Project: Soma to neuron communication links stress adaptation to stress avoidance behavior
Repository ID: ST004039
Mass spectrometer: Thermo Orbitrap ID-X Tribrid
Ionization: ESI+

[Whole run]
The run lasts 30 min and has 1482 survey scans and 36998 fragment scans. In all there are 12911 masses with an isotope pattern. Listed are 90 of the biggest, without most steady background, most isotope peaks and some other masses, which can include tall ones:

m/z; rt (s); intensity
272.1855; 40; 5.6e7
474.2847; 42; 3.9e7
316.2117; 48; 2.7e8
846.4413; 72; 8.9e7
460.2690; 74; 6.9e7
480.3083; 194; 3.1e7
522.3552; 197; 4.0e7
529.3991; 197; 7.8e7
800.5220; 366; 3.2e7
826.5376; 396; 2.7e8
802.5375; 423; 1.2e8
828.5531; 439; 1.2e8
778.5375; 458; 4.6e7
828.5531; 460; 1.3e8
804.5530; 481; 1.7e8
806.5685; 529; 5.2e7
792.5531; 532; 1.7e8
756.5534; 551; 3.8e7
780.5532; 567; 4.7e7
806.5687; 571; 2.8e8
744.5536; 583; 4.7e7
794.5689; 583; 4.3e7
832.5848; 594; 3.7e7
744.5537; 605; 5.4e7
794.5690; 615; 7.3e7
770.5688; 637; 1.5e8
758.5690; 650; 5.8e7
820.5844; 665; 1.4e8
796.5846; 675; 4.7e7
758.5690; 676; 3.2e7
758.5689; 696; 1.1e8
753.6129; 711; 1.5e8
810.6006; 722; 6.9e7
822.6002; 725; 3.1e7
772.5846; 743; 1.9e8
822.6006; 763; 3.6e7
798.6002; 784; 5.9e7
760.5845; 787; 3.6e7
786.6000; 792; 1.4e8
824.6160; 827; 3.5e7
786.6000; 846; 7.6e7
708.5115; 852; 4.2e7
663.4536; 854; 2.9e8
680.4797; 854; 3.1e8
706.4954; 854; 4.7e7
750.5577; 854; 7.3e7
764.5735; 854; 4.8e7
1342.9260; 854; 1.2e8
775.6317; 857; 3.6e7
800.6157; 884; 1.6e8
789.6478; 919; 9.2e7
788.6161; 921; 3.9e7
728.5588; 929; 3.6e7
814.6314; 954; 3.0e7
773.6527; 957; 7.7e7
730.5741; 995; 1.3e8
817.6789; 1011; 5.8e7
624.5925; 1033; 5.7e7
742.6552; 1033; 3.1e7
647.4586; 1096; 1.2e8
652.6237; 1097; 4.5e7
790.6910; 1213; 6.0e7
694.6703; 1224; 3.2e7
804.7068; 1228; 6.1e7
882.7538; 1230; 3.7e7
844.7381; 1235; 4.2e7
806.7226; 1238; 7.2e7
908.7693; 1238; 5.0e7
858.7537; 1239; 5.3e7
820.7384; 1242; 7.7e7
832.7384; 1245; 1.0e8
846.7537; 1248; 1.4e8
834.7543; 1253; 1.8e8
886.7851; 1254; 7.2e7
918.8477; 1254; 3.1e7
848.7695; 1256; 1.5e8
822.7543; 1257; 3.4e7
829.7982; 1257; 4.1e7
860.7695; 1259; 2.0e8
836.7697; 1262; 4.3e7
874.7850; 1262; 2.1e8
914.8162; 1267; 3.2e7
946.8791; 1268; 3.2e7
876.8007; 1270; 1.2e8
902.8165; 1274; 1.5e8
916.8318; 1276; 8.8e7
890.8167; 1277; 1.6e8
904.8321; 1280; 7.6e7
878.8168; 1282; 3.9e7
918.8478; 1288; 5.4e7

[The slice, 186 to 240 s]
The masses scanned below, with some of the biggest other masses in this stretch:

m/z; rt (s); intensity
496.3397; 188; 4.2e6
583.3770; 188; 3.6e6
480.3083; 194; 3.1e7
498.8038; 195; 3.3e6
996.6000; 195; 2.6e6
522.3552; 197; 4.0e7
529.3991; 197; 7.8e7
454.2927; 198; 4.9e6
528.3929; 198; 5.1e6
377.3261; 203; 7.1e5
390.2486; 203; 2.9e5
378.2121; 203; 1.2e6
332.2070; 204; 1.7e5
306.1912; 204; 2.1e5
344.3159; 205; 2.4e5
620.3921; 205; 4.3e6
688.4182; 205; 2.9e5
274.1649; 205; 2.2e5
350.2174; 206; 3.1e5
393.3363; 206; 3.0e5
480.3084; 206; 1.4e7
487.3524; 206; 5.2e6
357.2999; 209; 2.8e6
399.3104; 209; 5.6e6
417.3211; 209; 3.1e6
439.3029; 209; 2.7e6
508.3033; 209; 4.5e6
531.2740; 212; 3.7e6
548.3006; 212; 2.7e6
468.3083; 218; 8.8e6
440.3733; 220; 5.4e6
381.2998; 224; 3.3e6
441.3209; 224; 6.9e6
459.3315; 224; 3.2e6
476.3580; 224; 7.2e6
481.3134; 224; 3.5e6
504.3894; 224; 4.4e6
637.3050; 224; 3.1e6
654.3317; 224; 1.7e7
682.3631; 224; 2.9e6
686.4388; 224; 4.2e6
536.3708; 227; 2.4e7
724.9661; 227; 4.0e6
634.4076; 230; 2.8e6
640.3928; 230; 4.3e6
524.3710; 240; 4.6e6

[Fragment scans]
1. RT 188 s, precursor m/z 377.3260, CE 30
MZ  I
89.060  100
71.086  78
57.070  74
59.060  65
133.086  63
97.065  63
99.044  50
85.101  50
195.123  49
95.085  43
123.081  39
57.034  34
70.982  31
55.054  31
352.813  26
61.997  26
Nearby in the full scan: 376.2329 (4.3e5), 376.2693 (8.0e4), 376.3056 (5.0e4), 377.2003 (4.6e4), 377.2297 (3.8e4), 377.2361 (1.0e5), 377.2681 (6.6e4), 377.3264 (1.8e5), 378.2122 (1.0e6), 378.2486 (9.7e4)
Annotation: Ion C21H45O5+, likely [M+H]+ of C21H44O5; structure open. (p = 0.95). Likely class: Organooxygen compounds.
Annotated peaks:
- 55.054 C4H7+
- 57.034 C3H5O+
- 57.070 C4H9+
- 71.086 C5H11+
- 85.101 C6H13+
- 95.085 C7H11+
- 97.065 C6H9O+
- 99.044 C5H7O2+
- 123.081 C8H11O+
- 195.123 C8H19O5+
Possible structures for C21H44O5 [M+H]+ (probability):
- 2-[2-[2-(2-tridecoxyethoxy)ethoxy]ethoxy]ethanol, CCCCCCCCCCCCCOCCOCCOCCOCCO: 0.44
- other: 0.56

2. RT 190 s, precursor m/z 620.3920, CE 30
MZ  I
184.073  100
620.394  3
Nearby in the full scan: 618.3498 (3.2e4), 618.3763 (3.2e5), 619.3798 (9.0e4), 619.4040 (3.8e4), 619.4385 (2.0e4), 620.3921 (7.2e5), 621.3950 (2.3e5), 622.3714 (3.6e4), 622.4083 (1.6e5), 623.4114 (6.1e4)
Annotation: The ion is C31H59NO9P+. (p = 0.97). Likely class: Glycerophospholipids.
Annotated peaks:
- 184.073 C5H15NO4P+
- 620.394 precursor

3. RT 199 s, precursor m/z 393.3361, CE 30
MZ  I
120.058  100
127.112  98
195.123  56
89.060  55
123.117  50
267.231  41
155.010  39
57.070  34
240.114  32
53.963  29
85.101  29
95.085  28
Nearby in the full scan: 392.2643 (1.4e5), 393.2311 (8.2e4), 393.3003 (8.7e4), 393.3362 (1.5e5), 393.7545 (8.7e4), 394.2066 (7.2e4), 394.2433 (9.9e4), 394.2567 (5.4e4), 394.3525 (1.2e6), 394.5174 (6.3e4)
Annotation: Best ion formula, uncertain: C25H45O3+. A better scan would help confirm this. (p = 0.88) The spectrum may be mixed.
Annotated peaks:
- 57.070 C4H9+
- 85.101 C6H13+
- 95.085 C7H11+
- 120.058 C8H8O+•
- 123.117 C9H15+
- 127.112 C8H15O+
- 267.231 C17H31O2+

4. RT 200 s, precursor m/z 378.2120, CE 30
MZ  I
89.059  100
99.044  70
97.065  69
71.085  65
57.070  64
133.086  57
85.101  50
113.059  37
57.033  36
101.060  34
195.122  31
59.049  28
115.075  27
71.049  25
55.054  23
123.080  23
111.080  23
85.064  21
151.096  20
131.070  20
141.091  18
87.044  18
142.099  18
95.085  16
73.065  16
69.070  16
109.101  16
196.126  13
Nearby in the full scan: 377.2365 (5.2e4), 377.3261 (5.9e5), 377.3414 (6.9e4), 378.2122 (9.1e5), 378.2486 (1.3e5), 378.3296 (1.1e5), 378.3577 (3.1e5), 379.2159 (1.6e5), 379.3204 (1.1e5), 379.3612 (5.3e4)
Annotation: Best ion formula, uncertain: C17H32NO8+. (p = 0.79).
Annotated peaks:
- 55.054 C4H7+
- 57.033 C3H5O+
- 57.070 C4H9+
- 59.049 C3H7O+
- 69.070 C5H9+
- 71.049 C4H7O+
- 71.085 C5H11+
- 73.065 C4H9O+
- 85.064 C5H9O+
- 85.101 C6H13+
- 87.044 C4H7O2+
- 89.059 C4H9O2+
- 95.085 C7H11+
- 97.065 C6H9O+
- 99.044 C5H7O2+
- 101.060 C5H9O2+
- 109.101 C8H13+
- 111.080 C7H11O+
- 113.059 C6H9O2+
- 115.075 C6H11O2+
- 123.080 C8H11O+
- 131.070 C6H11O3+
- 133.086 C6H13O3+
- 141.091 C8H13O2+
- 151.096 C6H15O4+
- 195.122 C8H19O5+

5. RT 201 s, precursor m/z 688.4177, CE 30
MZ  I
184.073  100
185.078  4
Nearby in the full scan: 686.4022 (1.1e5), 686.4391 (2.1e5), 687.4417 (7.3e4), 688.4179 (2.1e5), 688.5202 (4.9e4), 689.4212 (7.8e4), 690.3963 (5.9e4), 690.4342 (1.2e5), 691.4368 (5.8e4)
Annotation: Ion C35H63NO10P+, likely [M+H]+ of C35H62NO10P; structure open. (p = 0.86).
Annotated peaks:
- 184.073 C5H15NO4P+

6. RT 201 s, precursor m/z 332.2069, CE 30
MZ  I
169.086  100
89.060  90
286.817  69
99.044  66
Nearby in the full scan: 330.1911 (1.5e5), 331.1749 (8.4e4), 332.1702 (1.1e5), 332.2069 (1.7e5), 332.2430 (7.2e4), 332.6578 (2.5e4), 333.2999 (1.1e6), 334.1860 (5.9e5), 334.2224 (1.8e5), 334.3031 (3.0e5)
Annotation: Best ion formula, uncertain: C16H30NO6+. A better scan would help confirm this. (p = 0.88) The spectrum may be mixed.
Annotated peaks:
- 89.060 C4H9O2+
- 99.044 C5H7O2+
- 169.086 C9H13O3+

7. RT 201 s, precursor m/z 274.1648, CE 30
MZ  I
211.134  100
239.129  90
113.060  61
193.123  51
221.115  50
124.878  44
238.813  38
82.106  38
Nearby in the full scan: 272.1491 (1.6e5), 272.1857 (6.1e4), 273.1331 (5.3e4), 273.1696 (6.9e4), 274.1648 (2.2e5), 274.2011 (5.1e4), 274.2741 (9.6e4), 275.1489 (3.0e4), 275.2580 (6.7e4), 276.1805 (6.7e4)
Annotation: The ion is C13H24NO5+. A better scan would help confirm this.

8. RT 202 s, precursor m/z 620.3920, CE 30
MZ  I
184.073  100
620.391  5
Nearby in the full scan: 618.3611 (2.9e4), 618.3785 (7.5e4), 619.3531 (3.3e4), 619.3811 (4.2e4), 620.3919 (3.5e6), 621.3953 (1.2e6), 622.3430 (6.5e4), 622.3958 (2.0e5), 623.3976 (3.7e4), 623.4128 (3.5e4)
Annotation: The ion is C31H59NO9P+. (p = 0.96). Likely class: Glycerophospholipids.
Annotated peaks:
- 184.073 C5H15NO4P+
- 620.391 precursor

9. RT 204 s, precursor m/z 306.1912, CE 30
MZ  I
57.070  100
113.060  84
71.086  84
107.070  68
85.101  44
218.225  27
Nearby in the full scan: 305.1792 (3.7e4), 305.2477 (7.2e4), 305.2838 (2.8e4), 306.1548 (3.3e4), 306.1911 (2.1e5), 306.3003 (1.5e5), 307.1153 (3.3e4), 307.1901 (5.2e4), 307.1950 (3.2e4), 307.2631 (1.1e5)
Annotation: Best ion formula, uncertain: C14H28NO6+. (p = 0.76) The spectrum may be mixed.
Annotated peaks:
- 57.070 C4H9+
- 71.086 C5H11+
- 85.101 C6H13+
- 107.070 C4H11O3+
- 113.060 C6H9O2+

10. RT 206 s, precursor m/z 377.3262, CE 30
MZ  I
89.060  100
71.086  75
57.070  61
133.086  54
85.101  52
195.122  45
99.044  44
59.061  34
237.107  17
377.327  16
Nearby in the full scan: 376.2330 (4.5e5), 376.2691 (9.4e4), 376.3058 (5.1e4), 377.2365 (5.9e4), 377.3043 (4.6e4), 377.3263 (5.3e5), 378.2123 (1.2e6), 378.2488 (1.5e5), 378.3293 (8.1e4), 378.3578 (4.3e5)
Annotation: Tentatively 2-[2-[2-(2-tridecoxyethoxy)ethoxy]ethoxy]ethanol, CCCCCCCCCCCCCOCCOCCOCCOCCO or a related isomer (C21H44O5, [M+H]+). (p = 0.56). Likely class: Organooxygen compounds.
Annotated peaks:
- 57.070 C4H9+
- 71.086 C5H11+
- 85.101 C6H13+
- 99.044 C5H7O2+
- 195.122 C8H19O5+
- 377.327 precursor

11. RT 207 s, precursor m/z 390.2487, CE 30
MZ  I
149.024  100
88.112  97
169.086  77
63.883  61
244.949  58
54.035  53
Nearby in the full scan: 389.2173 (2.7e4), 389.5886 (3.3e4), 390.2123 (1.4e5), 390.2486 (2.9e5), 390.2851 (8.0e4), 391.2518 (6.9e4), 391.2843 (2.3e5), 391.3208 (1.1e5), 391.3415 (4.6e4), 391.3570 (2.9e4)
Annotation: Best ion formula, uncertain: C19H36NO7+. A better scan would help confirm this. (p = 0.90).
Annotated peaks:
- 88.112 C5H14N+
- 149.024 C8H5O3+
- 169.086 C9H13O3+

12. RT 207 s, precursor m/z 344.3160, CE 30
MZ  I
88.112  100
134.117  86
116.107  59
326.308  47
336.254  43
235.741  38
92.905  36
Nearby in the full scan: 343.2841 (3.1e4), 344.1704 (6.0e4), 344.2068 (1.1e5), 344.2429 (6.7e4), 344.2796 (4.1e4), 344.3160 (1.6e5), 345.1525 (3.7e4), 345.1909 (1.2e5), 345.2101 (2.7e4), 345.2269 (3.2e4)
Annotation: The ion is C20H42NO3+. (p = 0.95).
Annotated peaks:
- 88.112 C5H14N+
- 116.107 C6H14NO+
- 134.117 C6H16NO2+

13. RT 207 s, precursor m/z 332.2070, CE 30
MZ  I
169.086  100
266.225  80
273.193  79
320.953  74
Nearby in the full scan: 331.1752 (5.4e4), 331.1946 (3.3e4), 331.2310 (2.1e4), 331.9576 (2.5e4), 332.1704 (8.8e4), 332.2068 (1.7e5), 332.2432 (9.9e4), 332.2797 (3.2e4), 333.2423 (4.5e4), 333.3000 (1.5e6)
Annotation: Best ion formula, uncertain: C16H30NO6+. A better scan would help confirm this. (p = 0.88) The spectrum may be mixed.
Annotated peaks:
- 169.086 C9H13O3+

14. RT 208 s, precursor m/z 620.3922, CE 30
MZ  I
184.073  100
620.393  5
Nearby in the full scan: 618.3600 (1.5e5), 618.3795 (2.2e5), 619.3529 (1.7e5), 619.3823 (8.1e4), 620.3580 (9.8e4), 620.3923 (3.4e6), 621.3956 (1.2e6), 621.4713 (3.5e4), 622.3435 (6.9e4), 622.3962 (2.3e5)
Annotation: Best ion formula, uncertain: C31H59NO9P+.
Annotated peaks:
- 184.073 C5H15NO4P+
- 620.393 precursor

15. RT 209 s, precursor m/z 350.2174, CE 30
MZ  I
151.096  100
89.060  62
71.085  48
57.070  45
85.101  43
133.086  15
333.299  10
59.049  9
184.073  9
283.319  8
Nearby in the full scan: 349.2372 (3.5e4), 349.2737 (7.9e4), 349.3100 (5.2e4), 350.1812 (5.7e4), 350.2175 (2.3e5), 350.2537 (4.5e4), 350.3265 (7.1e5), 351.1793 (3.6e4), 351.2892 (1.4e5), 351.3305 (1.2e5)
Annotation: Best ion formula, uncertain: C16H32NO7+. (p = 0.62) The spectrum may be mixed.
Annotated peaks:
- 57.070 C4H9+
- 59.049 C3H7O+
- 71.085 C5H11+
- 85.101 C6H13+
- 89.060 C4H9O2+
- 133.086 C6H13O3+
- 151.096 C6H15O4+

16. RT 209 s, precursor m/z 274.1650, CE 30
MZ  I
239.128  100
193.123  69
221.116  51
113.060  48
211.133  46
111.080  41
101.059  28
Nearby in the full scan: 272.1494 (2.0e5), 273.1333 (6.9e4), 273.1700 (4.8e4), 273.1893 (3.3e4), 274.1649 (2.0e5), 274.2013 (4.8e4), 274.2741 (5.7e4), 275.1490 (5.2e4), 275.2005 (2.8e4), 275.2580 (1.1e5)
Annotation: Ion C13H24NO5+, likely [M+NH4]+ of C13H20O5; structure open. (p = 0.95).
Annotated peaks:
- 101.059 C5H9O2+
- 111.080 C7H11O+
- 113.060 C6H9O2+
- 211.133 C12H19O3+
- 221.116 C13H17O3+
Possible structures for C13H20O5 [M+NH4]+ (probability):
- CC1CC(C)(C2OC(=O)C(C)C(O)C2C)OC1=O: 0.19
- CC(=O)C1(C)CC2(O)CC(C)(C(C)=O)OC2(C)O1: 0.08
- other: 0.73

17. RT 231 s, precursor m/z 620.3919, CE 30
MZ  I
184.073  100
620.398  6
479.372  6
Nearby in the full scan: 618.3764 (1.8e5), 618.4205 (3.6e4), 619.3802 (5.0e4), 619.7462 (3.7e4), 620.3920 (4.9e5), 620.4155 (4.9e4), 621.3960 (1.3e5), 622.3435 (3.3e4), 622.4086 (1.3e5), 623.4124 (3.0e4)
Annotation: The ion is C31H59NO9P+. (p = 0.96). Likely class: Glycerophospholipids.
Annotated peaks:
- 184.073 C5H15NO4P+
- 479.372 C29H51O5+
- 620.398 precursor

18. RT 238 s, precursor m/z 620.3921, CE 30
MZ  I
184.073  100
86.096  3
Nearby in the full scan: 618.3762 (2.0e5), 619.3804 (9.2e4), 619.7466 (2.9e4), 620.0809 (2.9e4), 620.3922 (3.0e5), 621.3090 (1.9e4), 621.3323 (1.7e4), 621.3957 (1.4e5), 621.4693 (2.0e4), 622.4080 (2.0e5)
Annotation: The ion is C31H59NO9P+. (p = 0.96). Likely class: Glycerophospholipids.
Annotated peaks:
- 184.073 C5H15NO4P+

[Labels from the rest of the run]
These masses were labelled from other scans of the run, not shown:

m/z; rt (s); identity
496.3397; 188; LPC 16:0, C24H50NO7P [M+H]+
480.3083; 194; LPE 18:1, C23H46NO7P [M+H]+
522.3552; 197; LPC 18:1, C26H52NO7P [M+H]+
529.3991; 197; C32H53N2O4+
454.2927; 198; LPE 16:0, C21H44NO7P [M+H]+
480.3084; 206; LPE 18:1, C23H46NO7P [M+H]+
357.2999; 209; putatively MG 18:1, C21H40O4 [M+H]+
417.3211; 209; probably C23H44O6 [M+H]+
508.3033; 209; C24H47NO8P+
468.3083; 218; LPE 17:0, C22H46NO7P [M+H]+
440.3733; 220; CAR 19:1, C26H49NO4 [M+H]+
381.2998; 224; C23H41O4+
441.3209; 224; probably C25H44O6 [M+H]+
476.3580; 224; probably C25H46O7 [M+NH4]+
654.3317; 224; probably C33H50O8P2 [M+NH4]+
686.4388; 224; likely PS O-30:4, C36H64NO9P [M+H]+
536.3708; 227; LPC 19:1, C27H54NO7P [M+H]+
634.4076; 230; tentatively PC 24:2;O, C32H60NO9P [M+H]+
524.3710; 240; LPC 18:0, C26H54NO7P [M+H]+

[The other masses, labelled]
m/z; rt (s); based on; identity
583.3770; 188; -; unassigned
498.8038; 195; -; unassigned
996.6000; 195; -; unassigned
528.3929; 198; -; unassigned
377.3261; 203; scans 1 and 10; tentatively 2-[2-[2-(2-tridecoxyethoxy)ethoxy]ethoxy]ethanol or an isomer, C21H44O5 [M+H]+, usually a lab contaminant
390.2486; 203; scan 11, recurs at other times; tentatively C19H36NO7+ (perhaps background, or a peak's tail)
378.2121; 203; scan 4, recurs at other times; tentatively C17H32NO8+ (perhaps background, or a peak's tail)
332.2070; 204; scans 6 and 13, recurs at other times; tentatively C16H30NO6+ (the spectrum may be mixed) (perhaps background, or a peak's tail)
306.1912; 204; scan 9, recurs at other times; tentatively C14H28NO6+ (the spectrum may be mixed) (perhaps background, or a peak's tail)
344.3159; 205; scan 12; C20H42NO3+
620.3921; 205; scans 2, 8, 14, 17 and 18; C31H59NO9P+
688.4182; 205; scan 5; probably C35H62NO10P [M+H]+
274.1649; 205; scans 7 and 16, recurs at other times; probably C13H20O5 [M+NH4]+ (perhaps background, or a peak's tail)
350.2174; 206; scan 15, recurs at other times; tentatively C16H32NO7+ (the spectrum may be mixed) (perhaps background, or a peak's tail)
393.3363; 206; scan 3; tentatively C25H45O3+ (the spectrum may be mixed)
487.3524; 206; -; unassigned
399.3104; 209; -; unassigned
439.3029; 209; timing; probably [M+Na]+ of the molecule that gives 417.3211 (C23H44O6)
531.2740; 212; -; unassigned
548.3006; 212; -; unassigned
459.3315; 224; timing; probably [M+H]+ of the molecule that gives 476.3580 (C25H46O7)
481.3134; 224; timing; probably [M+Na]+ of the molecule that gives 476.3580 (C25H46O7)
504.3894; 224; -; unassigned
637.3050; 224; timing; probably [M+H]+ of the molecule that gives 654.3317 (C33H50O8P2)
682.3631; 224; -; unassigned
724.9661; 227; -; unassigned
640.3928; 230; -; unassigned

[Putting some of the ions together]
- At 209 s, 2 masses probably come from one molecule, C23H44O6: 417.3211 [M+H]+ and 439.3029 [M+Na]+.
- At 224 s, 2 masses probably come from one molecule, C33H50O8P2: 654.3317 [M+NH4]+ and 637.3050 [M+H]+.
- At 224 s, 3 masses probably come from one molecule, C25H46O7: 476.3580 [M+NH4]+, 459.3315 [M+H]+ and 481.3134 [M+Na]+.